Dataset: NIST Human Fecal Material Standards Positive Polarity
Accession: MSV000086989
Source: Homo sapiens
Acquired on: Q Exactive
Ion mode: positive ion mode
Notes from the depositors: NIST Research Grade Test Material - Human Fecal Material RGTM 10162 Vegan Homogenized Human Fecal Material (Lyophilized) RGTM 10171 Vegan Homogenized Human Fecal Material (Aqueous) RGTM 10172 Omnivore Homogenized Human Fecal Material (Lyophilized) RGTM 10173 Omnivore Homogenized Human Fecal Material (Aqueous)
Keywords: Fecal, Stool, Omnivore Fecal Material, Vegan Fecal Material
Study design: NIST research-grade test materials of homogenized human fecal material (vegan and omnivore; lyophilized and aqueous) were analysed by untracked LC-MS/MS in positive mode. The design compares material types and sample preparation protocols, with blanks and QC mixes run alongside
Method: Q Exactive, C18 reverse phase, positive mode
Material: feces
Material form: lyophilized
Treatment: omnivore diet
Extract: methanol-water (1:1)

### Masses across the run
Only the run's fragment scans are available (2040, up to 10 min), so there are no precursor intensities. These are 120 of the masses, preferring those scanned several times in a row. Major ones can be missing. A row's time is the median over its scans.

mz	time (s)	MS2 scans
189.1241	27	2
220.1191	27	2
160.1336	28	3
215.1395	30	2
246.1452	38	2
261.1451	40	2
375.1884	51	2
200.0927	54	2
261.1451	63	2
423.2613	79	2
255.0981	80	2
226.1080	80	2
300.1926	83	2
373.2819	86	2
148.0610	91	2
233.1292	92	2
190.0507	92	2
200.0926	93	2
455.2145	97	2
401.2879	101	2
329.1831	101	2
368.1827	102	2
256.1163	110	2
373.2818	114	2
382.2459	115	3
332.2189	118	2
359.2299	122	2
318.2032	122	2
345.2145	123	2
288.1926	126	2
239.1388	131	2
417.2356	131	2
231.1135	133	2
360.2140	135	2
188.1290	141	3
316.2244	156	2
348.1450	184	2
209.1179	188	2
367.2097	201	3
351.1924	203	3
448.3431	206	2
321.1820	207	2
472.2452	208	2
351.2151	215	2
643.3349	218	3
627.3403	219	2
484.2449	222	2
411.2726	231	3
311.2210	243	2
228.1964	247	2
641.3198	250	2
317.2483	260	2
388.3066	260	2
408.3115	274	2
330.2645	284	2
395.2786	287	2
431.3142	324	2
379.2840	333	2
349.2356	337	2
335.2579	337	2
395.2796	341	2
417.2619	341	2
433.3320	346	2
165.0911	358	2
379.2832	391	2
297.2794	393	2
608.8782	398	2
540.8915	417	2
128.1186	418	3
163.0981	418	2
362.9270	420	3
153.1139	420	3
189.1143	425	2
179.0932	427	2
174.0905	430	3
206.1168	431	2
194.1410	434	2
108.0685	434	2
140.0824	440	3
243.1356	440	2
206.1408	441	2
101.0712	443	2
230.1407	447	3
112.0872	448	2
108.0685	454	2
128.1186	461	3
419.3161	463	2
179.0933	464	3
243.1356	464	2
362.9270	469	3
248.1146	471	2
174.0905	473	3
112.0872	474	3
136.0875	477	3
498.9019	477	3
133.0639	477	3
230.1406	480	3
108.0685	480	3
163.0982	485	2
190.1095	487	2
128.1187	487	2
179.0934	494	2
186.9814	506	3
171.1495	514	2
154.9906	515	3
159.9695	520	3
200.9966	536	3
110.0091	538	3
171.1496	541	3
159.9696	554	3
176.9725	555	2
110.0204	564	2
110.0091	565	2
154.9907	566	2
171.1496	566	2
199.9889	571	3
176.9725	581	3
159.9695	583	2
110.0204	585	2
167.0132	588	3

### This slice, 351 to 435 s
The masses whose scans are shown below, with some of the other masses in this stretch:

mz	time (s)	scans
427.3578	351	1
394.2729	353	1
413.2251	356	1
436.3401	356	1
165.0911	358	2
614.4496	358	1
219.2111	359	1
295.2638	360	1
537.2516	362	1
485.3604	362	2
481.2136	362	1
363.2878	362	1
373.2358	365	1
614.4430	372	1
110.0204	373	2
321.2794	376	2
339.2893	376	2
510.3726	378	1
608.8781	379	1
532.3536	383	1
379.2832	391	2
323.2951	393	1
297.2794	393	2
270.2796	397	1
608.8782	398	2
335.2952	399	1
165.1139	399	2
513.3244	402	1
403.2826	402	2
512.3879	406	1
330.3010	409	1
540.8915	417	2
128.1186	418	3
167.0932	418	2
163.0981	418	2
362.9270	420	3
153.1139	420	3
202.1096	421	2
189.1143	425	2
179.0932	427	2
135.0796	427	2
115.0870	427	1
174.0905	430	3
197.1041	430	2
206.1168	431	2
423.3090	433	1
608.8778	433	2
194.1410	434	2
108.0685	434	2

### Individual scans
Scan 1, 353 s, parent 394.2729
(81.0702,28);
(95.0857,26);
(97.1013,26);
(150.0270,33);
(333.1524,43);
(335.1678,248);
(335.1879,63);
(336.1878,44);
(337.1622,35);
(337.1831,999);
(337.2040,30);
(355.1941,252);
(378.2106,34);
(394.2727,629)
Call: Composition C24H37NNaO2+; not identified further. Another ion of the same compound would help confirm this. Much of the strong signal is not assigned to this ion.

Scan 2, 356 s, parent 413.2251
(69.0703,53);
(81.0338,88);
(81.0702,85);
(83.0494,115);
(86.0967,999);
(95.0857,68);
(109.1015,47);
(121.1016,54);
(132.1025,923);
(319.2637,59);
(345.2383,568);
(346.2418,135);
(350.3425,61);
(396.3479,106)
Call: Small ions: 132.1025 C6H14NO2+, 121.1016 C9H13+, 95.0857 C7H11+, 86.0967 C5H12N+, 83.0494 C5H7O+, 81.0702 C6H9+, 81.0338 C5H5O+, 69.0703 C5H9+. No formula scored well. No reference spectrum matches.

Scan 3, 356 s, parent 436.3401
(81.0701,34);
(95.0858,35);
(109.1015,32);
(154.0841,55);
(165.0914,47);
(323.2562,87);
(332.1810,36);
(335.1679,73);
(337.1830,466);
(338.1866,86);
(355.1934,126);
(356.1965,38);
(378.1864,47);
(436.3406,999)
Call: Best ion formula, uncertain: C24H47NNaO4+.

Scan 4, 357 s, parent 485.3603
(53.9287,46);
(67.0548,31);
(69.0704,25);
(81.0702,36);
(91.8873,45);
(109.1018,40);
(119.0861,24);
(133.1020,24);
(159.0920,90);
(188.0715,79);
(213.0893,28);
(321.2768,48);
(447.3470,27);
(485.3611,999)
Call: Ion C29H50NaO4+, likely [M+Na]+ of C29H50O4; structure open. Class: Prenol lipids. Another ion of the same compound would help confirm this.
Peak assignments: 485.3611 C29H50NaO4+ precursor; 321.2768 C19H38NaO2+; 213.0893 C12H14NaO2+; 133.1020 C10H13+; 119.0861 C9H11+; 109.1018 C8H13+; 81.0702 C6H9+; 69.0704 C5H9+; 67.0548 C5H7+

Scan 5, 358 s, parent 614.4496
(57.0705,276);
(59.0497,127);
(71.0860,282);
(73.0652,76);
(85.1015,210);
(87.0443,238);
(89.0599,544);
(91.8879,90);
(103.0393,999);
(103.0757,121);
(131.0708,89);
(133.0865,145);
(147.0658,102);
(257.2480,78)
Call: [M+NH4]+ of C30H60O11; probably CCCCCCCCCCCCOCCOCCOCCOCCOCCOCCOCCOCCOCC(=O)O or a near isomer. Class: Carboxylic acids and derivatives.
Peak assignments: 257.2480 C16H33O2+; 147.0658 C6H11O4+; 133.0865 C6H13O3+; 131.0708 C6H11O3+; 103.0757 C5H11O2+; 103.0393 C4H7O3+; 89.0599 C4H9O2+; 87.0443 C4H7O2+; 85.1015 C6H13+; 73.0652 C4H9O+; 71.0860 C5H11+; 59.0497 C3H7O+; 57.0705 C4H9+

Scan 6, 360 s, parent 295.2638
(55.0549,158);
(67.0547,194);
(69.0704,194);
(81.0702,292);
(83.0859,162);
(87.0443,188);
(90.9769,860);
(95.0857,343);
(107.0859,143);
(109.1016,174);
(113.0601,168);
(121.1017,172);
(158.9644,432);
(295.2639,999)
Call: Composition C19H35O2+; not identified further. Class: Fatty Acyls.
Peak assignments: 295.2639 C19H35O2+ precursor; 121.1017 C9H13+; 113.0601 C6H9O2+; 109.1016 C8H13+; 107.0859 C8H11+; 95.0857 C7H11+; 87.0443 C4H7O2+; 83.0859 C6H11+; 81.0702 C6H9+; 69.0704 C5H9+; 67.0547 C5H7+; 55.0549 C4H7+

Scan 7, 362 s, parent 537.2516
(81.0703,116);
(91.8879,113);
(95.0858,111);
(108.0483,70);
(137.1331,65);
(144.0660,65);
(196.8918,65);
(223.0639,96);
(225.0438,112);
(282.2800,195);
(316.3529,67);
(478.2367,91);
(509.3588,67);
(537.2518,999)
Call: Small ions: 144.0660 C6H10NO3+, 137.1331 C10H17+, 95.0858 C7H11+, 81.0703 C6H9+. No formula scored well. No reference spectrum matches.

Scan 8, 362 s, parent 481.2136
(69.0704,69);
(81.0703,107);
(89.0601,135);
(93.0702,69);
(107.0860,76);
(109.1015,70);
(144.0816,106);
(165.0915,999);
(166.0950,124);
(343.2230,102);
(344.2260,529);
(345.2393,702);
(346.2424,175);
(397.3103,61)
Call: Small ions: 144.0816 C10H10N+, 109.1015 C8H13+, 107.0860 C8H11+, 93.0702 C7H9+, 89.0601 C4H9O2+, 81.0703 C6H9+, 69.0704 C5H9+. No formula scored well. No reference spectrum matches.

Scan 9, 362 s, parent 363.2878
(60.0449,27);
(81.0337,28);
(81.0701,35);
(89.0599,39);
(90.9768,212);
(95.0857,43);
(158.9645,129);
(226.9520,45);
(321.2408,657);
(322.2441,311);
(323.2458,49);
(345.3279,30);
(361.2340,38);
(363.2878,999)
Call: Ion C21H40NaO3+, likely [M+Na]+ of C21H40O3; structure open. Class: Fatty Acyls.
Peak assignments: 363.2878 C21H40NaO3+ precursor; 321.2408 C18H34NaO3+ (loss of C3H6); 95.0857 C7H11+; 81.0701 C6H9+; 81.0337 C5H5O+

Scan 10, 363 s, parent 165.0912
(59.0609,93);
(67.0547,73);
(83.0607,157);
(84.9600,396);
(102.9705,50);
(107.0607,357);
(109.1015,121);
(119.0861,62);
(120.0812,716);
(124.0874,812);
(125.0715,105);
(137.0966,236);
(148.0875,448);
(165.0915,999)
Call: Neutral losses: CO to 137.0966. Small ions: 148.0875 C8H10N3+, 137.0966 C9H13O+, 125.0715 C6H9N2O+, 124.0874 C6H10N3+, 120.0812 C8H10N+, 119.0861 C9H11+, 109.1015 C8H13+, 107.0607 C6H7N2+, 67.0547 C5H7+, 59.0609 C2H7N2+. No formula scored well. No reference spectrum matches.

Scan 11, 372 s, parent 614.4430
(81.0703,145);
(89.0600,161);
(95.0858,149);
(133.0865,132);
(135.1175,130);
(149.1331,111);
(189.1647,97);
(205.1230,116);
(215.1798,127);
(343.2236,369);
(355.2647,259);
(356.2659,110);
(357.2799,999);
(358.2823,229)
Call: Best ion formula, uncertain: C37H60NO6+.
Peak assignments: 357.2799 C24H37O2+; 355.2647 C24H35O2+; 215.1798 C16H23+; 205.1230 C13H17O2+; 189.1647 C14H21+; 149.1331 C11H17+; 135.1175 C10H15+; 95.0858 C7H11+; 81.0703 C6H9+

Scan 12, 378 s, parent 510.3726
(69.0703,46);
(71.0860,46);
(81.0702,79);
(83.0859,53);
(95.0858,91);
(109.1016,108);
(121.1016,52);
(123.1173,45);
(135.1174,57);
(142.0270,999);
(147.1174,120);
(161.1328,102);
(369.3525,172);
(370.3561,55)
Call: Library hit: CC(C)CCCC(C)C1CCC2C3CC=C4CC(OP(=O)(O)OCCN)CCC4(C)C3CCC12C; C29H52NO4P; [M+H]+.
Peak assignments: 369.3525 C27H45+ from *C1CCC2(C)C(=CCC3C2CCC2(C)C(C(C)CCCC(C)C)CCC32)C1; 161.1328 C12H17+; 147.1174 C11H15+; 142.0270 C2H9NO4P+; 135.1174 C10H15+; 123.1173 C9H15+; 121.1016 C9H13+; 109.1016 C8H13+; 95.0858 C7H11+; 83.0859 C6H11+; 81.0702 C6H9+; 71.0860 C5H11+ from *CCC(C)C; 69.0703 C5H9+

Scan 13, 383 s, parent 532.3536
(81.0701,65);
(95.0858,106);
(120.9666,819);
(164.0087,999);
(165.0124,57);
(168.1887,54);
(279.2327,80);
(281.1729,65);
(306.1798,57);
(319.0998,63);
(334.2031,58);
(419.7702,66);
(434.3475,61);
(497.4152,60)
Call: Appears at about the same time as scan 12, and the two masses fit one molecule, C29H52NO4P, as [M+H]+ there and [M+Na]+ here. Tentatively CC(C)CCCC(C)C1CCC2C3CC=C4CC(OP(=O)(O)OCCN)CCC4(C)C3CCC12C or a related isomer (C29H52NO4P, [M+Na]+). Class: Steroids and steroid derivatives. Another ion of the same compound would help confirm this.
Peak assignments: 164.0087 C2H8NNaO4P+; 95.0858 C7H11+; 81.0701 C6H9+

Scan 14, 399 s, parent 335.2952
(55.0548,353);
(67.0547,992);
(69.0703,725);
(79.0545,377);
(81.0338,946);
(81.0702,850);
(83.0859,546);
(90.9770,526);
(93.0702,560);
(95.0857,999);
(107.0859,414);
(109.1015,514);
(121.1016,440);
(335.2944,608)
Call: Tentative formulas, best first: C22H39O2+ 0.76. Under C22H39O2+: assigned ions: 121.1016 C9H13+, 109.1015 C8H13+, 107.0859 C8H11+, 95.0857 C7H11+, 93.0702 C7H9+, 83.0859 C6H11+, 81.0702 C6H9+, 81.0338 C5H5O+, 79.0545 C6H7+, 69.0703 C5H9+, 67.0547 C5H7+, 55.0548 C4H7+. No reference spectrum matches.

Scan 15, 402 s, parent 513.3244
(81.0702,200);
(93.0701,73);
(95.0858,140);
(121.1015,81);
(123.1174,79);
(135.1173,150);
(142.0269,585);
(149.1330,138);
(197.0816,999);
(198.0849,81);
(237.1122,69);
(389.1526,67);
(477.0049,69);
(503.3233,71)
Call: Small ions: 149.1330 C11H17+, 135.1173 C10H15+, 123.1174 C9H15+, 121.1015 C9H13+, 95.0858 C7H11+, 93.0701 C7H9+, 81.0702 C6H9+. No formula scored well. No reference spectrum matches.

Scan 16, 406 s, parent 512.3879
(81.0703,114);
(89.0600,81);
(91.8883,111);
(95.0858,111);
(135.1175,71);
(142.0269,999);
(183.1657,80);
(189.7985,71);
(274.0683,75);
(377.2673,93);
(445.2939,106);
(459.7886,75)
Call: Best ion formula, uncertain: C29H55NO4P+.
Peak assignments: 135.1175 C10H15+; 95.0858 C7H11+; 81.0703 C6H9+

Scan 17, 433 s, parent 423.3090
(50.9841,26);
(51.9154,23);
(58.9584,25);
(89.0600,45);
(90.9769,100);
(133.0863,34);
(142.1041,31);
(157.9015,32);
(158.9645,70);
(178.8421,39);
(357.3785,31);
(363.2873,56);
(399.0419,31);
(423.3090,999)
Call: Neutral losses: C2H4O2 to 363.2873. Small ions: 133.0863 C6H13O3+, 89.0600 C4H9O2+. No formula scored well. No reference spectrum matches.

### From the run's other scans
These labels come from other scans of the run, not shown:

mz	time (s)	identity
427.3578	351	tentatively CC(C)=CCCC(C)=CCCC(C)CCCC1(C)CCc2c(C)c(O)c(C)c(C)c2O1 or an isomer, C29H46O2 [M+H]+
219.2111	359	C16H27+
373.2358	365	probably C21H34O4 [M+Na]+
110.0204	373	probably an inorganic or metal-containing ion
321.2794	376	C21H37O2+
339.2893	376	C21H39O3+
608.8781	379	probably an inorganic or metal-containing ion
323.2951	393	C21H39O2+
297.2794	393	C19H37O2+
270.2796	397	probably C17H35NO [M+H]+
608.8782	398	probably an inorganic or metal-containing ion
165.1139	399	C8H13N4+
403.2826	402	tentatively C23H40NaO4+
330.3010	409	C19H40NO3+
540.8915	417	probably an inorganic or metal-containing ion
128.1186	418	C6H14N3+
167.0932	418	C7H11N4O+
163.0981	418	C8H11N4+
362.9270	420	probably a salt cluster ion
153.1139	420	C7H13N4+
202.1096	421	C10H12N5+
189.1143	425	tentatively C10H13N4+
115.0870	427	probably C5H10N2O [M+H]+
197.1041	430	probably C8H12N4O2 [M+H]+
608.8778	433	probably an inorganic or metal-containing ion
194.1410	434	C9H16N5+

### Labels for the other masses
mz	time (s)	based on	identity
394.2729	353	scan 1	probably C24H37NNaO2+ (the spectrum may be mixed)
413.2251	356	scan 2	no label
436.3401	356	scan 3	tentatively C24H47NNaO4+
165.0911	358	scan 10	no label
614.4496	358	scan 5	likely CCCCCCCCCCCCOCCOCCOCCOCCOCCOCCOCCOCCOCC(=O)O or an isomer, C30H60O11 [M+NH4]+, usually a lab contaminant
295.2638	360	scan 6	C19H35O2+
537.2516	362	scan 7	no label
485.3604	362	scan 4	probably C29H50O4 [M+Na]+
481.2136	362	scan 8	no label
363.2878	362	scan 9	probably C21H40O3 [M+Na]+
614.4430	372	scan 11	tentatively C37H60NO6+
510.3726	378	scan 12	putatively CC(C)CCCC(C)C1CCC2C3CC=C4CC(OP(=O)(O)OCCN)CCC4(C)C3CCC12C, C29H52NO4P [M+H]+
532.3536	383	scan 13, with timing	probably [M+Na]+ of the molecule that gives 510.3726 (C29H52NO4P)
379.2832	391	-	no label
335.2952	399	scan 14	no label
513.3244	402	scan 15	no label
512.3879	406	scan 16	tentatively C29H55NO4P+
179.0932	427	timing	probably [M+H-H2O]+ of the molecule that gives 197.1041 (C8H12N4O2)
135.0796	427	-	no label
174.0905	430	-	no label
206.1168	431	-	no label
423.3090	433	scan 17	no label
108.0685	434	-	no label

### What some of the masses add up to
- At 378 s, 2 masses probably come from one molecule, putatively CC(C)CCCC(C)C1CCC2C3CC=C4CC(OP(=O)(O)OCCN)CCC4(C)C3CCC12C (C29H52NO4P): 510.3726 [M+H]+ and 532.3536 [M+Na]+.
- At 430 s, 2 masses probably come from one molecule, C8H12N4O2: 197.1041 [M+H]+ and 179.0932 [M+H-H2O]+.